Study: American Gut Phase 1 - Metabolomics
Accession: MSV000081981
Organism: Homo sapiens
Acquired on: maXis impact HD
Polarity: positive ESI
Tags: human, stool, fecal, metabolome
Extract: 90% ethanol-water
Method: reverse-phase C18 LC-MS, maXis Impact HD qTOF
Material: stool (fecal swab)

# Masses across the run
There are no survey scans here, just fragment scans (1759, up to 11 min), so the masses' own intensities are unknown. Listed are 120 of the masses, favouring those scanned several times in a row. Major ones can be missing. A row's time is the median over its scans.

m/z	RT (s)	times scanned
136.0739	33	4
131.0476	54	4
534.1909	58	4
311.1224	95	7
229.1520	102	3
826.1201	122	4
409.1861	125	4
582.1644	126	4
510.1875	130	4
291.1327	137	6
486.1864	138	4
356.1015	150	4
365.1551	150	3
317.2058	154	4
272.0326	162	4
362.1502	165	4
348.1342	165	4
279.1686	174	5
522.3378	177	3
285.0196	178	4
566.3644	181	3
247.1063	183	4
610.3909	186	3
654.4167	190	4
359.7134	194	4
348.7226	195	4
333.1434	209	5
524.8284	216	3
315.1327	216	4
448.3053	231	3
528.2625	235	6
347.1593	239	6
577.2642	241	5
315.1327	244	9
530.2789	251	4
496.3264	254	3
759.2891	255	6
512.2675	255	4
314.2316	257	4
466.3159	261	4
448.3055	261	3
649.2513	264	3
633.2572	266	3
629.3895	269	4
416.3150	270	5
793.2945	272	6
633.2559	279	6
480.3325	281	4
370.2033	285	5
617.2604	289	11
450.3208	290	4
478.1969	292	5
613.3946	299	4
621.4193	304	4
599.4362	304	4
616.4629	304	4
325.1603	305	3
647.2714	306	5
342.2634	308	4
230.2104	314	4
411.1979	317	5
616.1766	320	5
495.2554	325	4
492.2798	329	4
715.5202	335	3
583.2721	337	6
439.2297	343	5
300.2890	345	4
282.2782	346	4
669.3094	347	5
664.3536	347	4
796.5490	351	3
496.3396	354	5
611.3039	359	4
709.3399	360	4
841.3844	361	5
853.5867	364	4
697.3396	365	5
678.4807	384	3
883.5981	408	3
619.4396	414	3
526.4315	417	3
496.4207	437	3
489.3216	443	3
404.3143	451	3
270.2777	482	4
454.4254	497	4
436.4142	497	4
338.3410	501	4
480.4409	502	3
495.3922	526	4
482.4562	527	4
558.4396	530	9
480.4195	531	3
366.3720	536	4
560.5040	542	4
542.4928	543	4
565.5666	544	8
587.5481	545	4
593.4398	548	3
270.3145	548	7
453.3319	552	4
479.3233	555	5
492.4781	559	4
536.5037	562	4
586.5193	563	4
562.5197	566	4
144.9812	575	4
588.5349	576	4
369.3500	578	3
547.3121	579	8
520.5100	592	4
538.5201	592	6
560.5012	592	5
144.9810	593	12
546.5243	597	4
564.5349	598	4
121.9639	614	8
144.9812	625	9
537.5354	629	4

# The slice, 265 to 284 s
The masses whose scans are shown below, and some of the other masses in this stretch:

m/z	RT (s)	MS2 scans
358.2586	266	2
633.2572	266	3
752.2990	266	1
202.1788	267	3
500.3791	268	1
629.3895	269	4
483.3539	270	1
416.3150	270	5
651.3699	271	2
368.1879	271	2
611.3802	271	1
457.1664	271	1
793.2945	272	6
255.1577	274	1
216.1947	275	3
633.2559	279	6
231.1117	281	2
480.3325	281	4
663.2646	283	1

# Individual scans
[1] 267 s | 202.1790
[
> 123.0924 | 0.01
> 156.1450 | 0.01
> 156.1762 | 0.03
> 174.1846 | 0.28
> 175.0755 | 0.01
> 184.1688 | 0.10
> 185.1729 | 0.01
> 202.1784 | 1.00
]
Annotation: Ion C11H24NO2+, likely [M+H]+ of C11H23NO2; structure open. This scan alone may not settle the call. Confidence 0.90.
Fragment ions: 174.1846: C10H24NO+ (loss of CO); 184.1688: C11H22NO+ (loss of H2O); 202.1784: C11H24NO2+ (precursor)

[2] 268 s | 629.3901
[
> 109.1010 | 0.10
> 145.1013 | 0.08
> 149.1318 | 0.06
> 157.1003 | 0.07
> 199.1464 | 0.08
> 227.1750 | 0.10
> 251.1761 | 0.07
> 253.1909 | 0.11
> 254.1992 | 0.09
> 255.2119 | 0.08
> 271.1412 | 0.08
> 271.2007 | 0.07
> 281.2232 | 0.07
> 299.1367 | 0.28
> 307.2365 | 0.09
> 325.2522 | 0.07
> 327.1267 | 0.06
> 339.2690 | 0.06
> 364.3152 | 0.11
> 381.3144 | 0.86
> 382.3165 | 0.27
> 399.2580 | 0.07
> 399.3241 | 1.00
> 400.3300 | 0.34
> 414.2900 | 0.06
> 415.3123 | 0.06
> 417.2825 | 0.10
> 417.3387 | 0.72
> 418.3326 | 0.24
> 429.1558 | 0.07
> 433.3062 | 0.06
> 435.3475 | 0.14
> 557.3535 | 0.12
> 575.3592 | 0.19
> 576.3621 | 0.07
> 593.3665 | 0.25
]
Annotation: Ion C33H57O11+, likely [M+H]+ of C33H56O11; structure open.

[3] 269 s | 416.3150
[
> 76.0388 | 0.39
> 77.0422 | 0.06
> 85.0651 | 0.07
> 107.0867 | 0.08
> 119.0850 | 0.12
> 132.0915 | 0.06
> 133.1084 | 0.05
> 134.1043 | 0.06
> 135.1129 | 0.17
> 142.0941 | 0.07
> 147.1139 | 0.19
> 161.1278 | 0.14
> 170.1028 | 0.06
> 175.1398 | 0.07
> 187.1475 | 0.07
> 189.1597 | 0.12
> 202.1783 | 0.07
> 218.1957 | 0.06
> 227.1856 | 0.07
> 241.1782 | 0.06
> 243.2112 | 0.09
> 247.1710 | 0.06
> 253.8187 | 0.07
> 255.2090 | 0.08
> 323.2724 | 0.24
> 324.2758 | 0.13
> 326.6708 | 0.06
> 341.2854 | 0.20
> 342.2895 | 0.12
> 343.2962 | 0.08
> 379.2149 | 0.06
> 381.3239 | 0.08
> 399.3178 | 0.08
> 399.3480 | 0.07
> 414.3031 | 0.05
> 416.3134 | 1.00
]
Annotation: Tentatively Glycolithocholic acid, CC(CCC(=O)NCC(=O)O)C1CCC2C3CCC4CC(O)CCC4(C)C3CCC12C or a related isomer (C26H43NO4, [M+H-H2O]+).

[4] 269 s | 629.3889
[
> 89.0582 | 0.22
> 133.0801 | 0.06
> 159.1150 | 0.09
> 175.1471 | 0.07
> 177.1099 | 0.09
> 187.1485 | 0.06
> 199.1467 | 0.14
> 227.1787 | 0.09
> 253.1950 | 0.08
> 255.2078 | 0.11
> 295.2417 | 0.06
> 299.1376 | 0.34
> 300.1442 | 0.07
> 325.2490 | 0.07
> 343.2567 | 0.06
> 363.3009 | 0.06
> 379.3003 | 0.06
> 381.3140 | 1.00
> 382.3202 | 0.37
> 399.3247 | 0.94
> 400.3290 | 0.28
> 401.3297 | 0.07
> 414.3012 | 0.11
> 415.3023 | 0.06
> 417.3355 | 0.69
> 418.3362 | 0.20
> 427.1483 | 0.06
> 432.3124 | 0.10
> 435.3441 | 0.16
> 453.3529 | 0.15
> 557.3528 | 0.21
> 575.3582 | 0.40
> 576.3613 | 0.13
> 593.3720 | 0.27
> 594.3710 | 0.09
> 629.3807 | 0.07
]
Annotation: Ion C33H57O11+, likely [M+H]+ of C33H56O11; structure open. Confidence 0.85. Class: Steroids and steroid derivatives.
Fragment ions: 89.0582: C4H9O2+; 159.1150: C12H15+; 175.1471: C13H19+; 177.1099: C8H17O4+; 187.1485: C14H19+; 199.1467: C15H19+; 227.1787: C17H23+; 253.1950: C19H25+; 255.2078: C19H27+; 295.2417: C22H31+; 325.2490: C23H33O+; 379.3003: C20H43O6+; 399.3247: C27H43O2+; 415.3023: C23H43O6+; 417.3355: C27H45O3+; 435.3441: C27H47O4+; 453.3529: C27H49O5+; 575.3582: C33H51O8+ (loss of 3 H2O); 629.3807: C33H57O11+ (precursor)

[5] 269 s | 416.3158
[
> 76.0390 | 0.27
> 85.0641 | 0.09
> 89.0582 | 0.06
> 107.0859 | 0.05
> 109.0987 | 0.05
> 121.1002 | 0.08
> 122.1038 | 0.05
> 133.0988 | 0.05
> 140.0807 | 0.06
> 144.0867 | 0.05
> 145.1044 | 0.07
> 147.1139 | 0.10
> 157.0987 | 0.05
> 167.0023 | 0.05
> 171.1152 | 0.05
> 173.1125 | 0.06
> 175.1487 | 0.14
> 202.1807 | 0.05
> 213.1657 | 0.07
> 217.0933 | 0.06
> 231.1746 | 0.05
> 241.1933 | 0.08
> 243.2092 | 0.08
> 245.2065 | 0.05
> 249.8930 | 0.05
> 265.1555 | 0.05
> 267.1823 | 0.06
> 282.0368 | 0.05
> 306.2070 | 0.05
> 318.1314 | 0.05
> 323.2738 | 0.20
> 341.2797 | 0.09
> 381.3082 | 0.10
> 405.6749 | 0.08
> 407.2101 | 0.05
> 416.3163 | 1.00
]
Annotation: Tentatively Glycolithocholic acid, CC(CCC(=O)NCC(=O)O)C1CCC2C3CCC4CC(O)CCC4(C)C3CCC12C or a related isomer (C26H43NO4, [M+H-H2O]+).

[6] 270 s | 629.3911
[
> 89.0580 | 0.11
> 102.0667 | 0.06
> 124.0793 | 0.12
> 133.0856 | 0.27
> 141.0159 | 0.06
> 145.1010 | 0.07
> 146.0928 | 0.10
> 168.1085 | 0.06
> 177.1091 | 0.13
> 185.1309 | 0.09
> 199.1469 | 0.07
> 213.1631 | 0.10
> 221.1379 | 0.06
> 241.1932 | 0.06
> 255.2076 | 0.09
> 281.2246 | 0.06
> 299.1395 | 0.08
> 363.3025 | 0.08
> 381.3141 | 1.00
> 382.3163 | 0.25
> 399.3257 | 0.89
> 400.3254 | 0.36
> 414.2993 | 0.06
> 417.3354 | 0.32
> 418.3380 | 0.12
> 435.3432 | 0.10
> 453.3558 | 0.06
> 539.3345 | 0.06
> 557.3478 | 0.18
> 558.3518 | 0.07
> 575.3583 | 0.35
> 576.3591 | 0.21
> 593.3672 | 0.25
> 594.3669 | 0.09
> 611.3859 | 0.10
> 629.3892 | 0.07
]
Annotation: Ion C33H57O11+, likely [M+H]+ of C33H56O11; structure open. Confidence 0.85. Class: Steroids and steroid derivatives.
Fragment ions: 89.0580: C4H9O2+; 133.0856: C6H13O3+; 145.1010: C11H13+; 185.1309: C14H17+; 199.1469: C15H19+; 213.1631: C16H21+; 221.1379: C10H21O5+; 241.1932: C18H25+; 255.2076: C19H27+; 281.2246: C21H29+; 299.1395: C22H19O+; 399.3257: C27H43O2+; 417.3354: C27H45O3+; 435.3432: C27H47O4+; 453.3558: C27H49O5+; 557.3478: C33H49O7+; 575.3583: C33H51O8+ (loss of 3 H2O); 593.3672: C33H53O9+ (loss of 2 H2O); 629.3892: C33H57O11+ (precursor)

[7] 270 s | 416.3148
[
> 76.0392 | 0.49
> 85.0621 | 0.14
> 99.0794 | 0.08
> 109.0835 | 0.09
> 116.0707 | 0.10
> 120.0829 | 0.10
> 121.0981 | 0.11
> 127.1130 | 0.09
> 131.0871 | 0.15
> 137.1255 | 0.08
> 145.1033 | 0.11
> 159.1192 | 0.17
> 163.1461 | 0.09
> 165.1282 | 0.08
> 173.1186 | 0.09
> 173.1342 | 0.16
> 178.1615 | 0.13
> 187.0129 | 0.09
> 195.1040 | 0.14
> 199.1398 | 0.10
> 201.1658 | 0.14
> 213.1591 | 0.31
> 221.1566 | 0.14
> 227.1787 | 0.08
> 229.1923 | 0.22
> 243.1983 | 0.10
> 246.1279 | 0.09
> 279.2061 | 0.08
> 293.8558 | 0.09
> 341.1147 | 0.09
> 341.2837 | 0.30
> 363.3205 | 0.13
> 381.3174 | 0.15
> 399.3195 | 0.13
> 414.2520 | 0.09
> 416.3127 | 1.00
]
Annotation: Tentatively Glycolithocholic acid, CC(CCC(=O)NCC(=O)O)C1CCC2C3CCC4CC(O)CCC4(C)C3CCC12C or a related isomer (C26H43NO4, [M+H-H2O]+).

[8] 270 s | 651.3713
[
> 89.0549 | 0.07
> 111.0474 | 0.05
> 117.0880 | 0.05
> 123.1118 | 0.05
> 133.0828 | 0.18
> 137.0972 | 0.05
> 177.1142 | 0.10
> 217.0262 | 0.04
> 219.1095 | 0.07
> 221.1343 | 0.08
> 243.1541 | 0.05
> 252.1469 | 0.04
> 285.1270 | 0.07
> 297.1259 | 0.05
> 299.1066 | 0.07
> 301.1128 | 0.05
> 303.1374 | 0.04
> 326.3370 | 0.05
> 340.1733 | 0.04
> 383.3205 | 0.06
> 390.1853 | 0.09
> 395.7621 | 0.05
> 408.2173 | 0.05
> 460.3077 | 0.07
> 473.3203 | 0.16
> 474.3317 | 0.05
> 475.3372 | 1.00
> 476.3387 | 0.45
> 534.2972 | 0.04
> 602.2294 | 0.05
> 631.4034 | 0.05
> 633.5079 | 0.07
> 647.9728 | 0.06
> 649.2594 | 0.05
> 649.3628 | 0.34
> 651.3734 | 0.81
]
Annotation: Appears at about the same time as scan 2, and the two masses fit one molecule, C33H56O11, as [M+H]+ there and [M+Na]+ here. That would make the ion C33H56NaO11+.
Fragment ions: 243.1541: C11H24NaO4+; 301.1128: C10H21O10+; 475.3372: C27H48NaO5+; 651.3734: C33H56NaO11+ (precursor)

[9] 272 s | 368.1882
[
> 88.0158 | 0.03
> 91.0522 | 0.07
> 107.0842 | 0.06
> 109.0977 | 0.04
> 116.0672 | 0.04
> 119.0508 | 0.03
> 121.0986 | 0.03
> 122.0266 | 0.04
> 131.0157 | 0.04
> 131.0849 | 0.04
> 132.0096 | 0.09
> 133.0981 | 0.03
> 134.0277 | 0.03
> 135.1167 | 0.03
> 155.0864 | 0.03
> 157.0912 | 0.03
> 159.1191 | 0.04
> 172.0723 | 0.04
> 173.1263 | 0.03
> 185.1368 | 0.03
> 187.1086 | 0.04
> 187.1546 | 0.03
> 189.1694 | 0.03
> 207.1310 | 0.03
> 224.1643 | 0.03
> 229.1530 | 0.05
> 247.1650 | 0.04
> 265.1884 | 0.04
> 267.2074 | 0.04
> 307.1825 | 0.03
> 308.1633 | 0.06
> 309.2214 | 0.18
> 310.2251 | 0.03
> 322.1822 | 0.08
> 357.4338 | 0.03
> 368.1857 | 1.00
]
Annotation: Tentative composition C19H30NO4S+. This scan alone may not settle the call.

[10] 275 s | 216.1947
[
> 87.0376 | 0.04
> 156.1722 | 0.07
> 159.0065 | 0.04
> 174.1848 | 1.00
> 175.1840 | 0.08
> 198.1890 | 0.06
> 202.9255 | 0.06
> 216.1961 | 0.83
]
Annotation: Ion C12H26NO2+, likely [M+H]+ of C12H25NO2; structure open. This scan alone may not settle the call. Confidence 0.91.
Fragment ions: 174.1848: C10H24NO+ (loss of C2H2O); 216.1961: C12H26NO2+ (precursor)
Possible structures for C12H25NO2 [M+H]+ (probability): CC(=O)NCCCCCCCCCCO (in silico) 9%; CCCCCCCCN(CCO)C(C)=O (in silico) 5%; other 86%

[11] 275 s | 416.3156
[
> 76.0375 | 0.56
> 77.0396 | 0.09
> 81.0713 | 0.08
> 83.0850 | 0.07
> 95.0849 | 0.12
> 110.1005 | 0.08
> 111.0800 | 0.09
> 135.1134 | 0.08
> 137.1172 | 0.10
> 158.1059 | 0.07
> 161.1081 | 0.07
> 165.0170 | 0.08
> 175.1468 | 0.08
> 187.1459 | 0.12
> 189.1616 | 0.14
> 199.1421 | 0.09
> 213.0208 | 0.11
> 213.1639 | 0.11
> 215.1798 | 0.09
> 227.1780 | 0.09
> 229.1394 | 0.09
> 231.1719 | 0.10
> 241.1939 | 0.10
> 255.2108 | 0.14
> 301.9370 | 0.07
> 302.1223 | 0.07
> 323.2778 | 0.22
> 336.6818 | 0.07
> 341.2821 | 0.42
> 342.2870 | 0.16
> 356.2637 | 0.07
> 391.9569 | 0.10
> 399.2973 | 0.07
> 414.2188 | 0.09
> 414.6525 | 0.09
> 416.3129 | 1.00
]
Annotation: Tentatively Glycolithocholic acid, CC(CCC(=O)NCC(=O)O)C1CCC2C3CCC4CC(O)CCC4(C)C3CCC12C or a related isomer (C26H43NO4, [M+H-H2O]+). Confidence 0.69.
Fragment ions: 76.0375: C2H6NO2+; 83.0850: C6H11+; 95.0849: C7H11+; 111.0800: C7H11O+; 175.1468: C13H19+; 187.1459: C14H19+; 189.1616: C14H21+; 213.1639: C16H21+; 215.1798: C16H23+; 227.1780: C17H23+; 231.1719: C16H23O+; 241.1939: C18H25+; 255.2108: C19H27+; 341.2821: C24H37O+ (loss of C2H5NO2); 416.3129: C26H42NO3+ (precursor)
Possible structures for C26H43NO4 [M+H-H2O]+ (probability): Glycolithocholic acid, CC(CCC(=O)NCC(=O)O)C1CCC2C3CCC4CC(O)CCC4(C)C3CCC12C 26%; other 74%

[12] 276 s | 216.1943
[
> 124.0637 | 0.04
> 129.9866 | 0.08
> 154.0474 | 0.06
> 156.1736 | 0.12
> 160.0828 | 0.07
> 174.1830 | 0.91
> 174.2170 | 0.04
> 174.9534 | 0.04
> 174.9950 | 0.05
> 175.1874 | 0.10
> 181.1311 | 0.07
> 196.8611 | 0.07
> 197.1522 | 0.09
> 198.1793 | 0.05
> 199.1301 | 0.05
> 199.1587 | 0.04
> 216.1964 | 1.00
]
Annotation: Ion C12H26NO2+, likely [M+H]+ of C12H25NO2; structure open. This scan alone may not settle the call. Confidence 0.91.
Fragment ions: 156.1736: C10H22N+ (loss of C2H4O2); 174.1830: C10H24NO+ (loss of C2H2O); 216.1964: C12H26NO2+ (precursor)
Possible structures for C12H25NO2 [M+H]+ (probability): CC(=O)NCCCCCCCCCCO (in silico) 13%; CCCCCCCCN(CCO)C(C)=O (in silico) 4%; other 83%

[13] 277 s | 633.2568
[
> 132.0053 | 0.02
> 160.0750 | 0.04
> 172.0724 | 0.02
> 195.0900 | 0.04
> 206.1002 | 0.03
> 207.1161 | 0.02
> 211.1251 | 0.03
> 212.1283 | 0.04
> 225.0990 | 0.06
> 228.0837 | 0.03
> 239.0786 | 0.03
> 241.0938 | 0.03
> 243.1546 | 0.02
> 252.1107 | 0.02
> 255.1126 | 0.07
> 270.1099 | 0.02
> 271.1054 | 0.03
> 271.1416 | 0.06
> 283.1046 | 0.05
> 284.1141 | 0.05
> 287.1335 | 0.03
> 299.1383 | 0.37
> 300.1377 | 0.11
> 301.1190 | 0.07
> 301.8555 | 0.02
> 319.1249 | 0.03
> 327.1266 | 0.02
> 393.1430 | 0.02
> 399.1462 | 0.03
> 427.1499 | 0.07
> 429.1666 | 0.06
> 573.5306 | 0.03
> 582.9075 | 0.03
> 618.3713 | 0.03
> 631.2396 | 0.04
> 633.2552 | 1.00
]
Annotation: Tentative composition C33H37N4O9+. The call may need more than this one scan. Confidence 0.75.
Fragment ions: 160.0750: C10H10NO+; 195.0900: C13H11N2+; 206.1002: C8H16NO5+; 207.1161: C16H15+; 212.1283: C11H18NO3+; 239.0786: C14H11N2O2+; 252.1107: C15H14N3O+; 255.1126: C15H15N2O2+; 270.1099: C16H16NO3+; 271.1054: C15H15N2O3+; 271.1416: C16H19N2O2+; 299.1383: C17H19N2O3+; 327.1266: C13H19N4O6+; 633.2552: C33H37N4O9+ (precursor)

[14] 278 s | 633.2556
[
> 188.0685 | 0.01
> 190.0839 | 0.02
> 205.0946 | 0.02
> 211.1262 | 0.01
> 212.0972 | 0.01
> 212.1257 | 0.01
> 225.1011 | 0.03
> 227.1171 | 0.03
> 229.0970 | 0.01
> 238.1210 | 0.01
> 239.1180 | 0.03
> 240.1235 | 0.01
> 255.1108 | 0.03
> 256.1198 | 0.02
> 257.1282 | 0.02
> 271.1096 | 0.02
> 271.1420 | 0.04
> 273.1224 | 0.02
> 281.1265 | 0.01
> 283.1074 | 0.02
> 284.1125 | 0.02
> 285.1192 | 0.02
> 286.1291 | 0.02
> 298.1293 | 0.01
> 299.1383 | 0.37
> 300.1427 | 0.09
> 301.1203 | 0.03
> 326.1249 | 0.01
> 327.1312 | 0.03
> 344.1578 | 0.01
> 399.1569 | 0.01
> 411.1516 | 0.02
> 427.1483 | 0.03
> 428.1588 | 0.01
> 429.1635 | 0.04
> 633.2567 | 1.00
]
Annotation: Tentative composition C33H37N4O9+. Confidence 0.66.
Fragment ions: 205.0946: C11H13N2O2+; 225.1011: C14H13N2O+; 227.1171: C14H15N2O+; 239.1180: C15H15N2O+; 255.1108: C15H15N2O2+; 257.1282: C15H17N2O2+; 271.1420: C16H19N2O2+; 273.1224: C15H17N2O3+; 283.1074: C16H15N2O3+; 284.1125: C13H18NO6+; 299.1383: C17H19N2O3+; 633.2567: C33H37N4O9+ (precursor)

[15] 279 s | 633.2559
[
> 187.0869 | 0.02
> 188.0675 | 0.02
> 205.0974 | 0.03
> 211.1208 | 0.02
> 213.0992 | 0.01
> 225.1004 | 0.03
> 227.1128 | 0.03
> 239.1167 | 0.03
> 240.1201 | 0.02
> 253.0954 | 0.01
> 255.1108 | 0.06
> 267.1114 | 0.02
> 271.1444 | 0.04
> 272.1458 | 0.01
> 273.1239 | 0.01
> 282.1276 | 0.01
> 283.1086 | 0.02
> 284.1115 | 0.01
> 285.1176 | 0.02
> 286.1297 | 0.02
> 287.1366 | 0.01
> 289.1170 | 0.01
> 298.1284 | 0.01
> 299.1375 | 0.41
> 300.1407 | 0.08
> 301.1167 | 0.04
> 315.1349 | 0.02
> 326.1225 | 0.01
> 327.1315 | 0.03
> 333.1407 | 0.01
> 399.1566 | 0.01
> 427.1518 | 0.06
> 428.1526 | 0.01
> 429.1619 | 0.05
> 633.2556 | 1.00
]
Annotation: Tentative composition C33H37N4O9+. Confidence 0.66.
Fragment ions: 205.0974: C11H13N2O2+; 211.1208: C14H15N2+; 225.1004: C14H13N2O+; 239.1167: C15H15N2O+; 255.1108: C15H15N2O2+; 267.1114: C16H15N2O2+; 299.1375: C17H19N2O3+; 301.1167: C16H17N2O4+; 327.1315: C18H19N2O4+; 633.2556: C33H37N4O9+ (precursor)

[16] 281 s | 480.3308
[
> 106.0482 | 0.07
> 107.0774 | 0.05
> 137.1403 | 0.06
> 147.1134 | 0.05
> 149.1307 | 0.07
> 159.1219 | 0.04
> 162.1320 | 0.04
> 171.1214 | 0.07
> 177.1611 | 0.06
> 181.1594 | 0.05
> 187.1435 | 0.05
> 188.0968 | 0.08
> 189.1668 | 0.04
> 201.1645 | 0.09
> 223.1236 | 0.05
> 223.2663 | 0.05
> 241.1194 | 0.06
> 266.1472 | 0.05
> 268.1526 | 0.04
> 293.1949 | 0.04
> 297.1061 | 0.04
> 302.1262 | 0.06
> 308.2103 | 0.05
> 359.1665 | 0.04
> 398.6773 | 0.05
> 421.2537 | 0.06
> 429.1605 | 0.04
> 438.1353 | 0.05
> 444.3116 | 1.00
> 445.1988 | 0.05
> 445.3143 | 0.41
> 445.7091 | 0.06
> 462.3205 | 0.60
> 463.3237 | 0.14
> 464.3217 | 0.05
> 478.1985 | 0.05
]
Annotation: Ion C27H46NO6+, likely [M+H]+ of C27H45NO6; structure open. Confidence 0.79. Class: Steroids and steroid derivatives.
Fragment ions: 106.0482: C3H8NO3+; 149.1307: C11H17+; 177.1611: C13H21+; 181.1594: C12H21O+; 201.1645: C15H21+; 241.1194: C16H17O2+; 268.1526: C14H22NO4+; 293.1949: C14H29O6+; 421.2537: C24H37O6+ (loss of C3H9N); 444.3116: C27H42NO4+ (loss of 2 H2O); 462.3205: C27H44NO5+ (loss of H2O)
Possible structures for C27H45NO6 [M+H]+ (probability): CC1CCC2N(C1)CC1C(C(O)CC3(O)C4CC(O)C5CC(O)CCC5(C)C4CC13O)C2(C)O 31%; other 69%

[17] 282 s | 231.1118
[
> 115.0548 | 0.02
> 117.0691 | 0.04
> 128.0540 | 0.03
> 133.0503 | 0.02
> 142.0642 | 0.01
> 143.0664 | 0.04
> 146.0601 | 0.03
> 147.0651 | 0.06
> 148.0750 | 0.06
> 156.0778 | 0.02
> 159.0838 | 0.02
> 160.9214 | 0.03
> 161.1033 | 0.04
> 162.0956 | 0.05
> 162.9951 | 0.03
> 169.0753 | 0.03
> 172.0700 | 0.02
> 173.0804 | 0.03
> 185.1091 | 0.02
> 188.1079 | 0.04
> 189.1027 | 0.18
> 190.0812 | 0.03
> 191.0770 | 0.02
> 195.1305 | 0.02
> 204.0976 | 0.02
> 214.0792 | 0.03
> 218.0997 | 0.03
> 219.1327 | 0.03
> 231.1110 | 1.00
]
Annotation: Ion C13H15N2O2+, likely [M+H]+ of C13H14N2O2; structure open.

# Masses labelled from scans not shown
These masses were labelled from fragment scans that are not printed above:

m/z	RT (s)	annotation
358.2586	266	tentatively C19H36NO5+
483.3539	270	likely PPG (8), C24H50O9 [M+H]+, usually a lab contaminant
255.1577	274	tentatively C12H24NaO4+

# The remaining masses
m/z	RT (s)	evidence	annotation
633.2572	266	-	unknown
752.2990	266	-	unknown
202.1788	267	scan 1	probably C11H23NO2 [M+H]+
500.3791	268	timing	probably [M+NH4]+ of the molecule that gives 483.3539 (likely PPG (8)), usually a lab contaminant
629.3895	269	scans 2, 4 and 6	probably C33H56O11 [M+H]+
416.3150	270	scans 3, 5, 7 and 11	tentatively Glycolithocholic acid or an isomer, C26H43NO4 [M+H-H2O]+
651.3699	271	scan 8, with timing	probably [M+Na]+ of the molecule that gives 629.3895 (C33H56O11)
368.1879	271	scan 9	tentatively C19H30NO4S+
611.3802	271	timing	probably [M+H-H2O]+ of the molecule that gives 629.3895 (C33H56O11)
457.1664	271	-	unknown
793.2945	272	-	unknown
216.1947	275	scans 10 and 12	probably C12H25NO2 [M+H]+
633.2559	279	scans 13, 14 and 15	tentatively C33H37N4O9+
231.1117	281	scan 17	probably C13H14N2O2 [M+H]+
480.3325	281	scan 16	probably C27H45NO6 [M+H]+
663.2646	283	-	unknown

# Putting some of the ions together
- At 269 s, 3 masses probably come from one molecule, C33H56O11: 629.3895 [M+H]+, 651.3699 [M+Na]+ and 611.3802 [M+H-H2O]+.
- At 270 s, 2 masses probably come from one molecule, likely PPG (8) (C24H50O9), usually a lab contaminant: 483.3539 [M+H]+ and 500.3791 [M+NH4]+.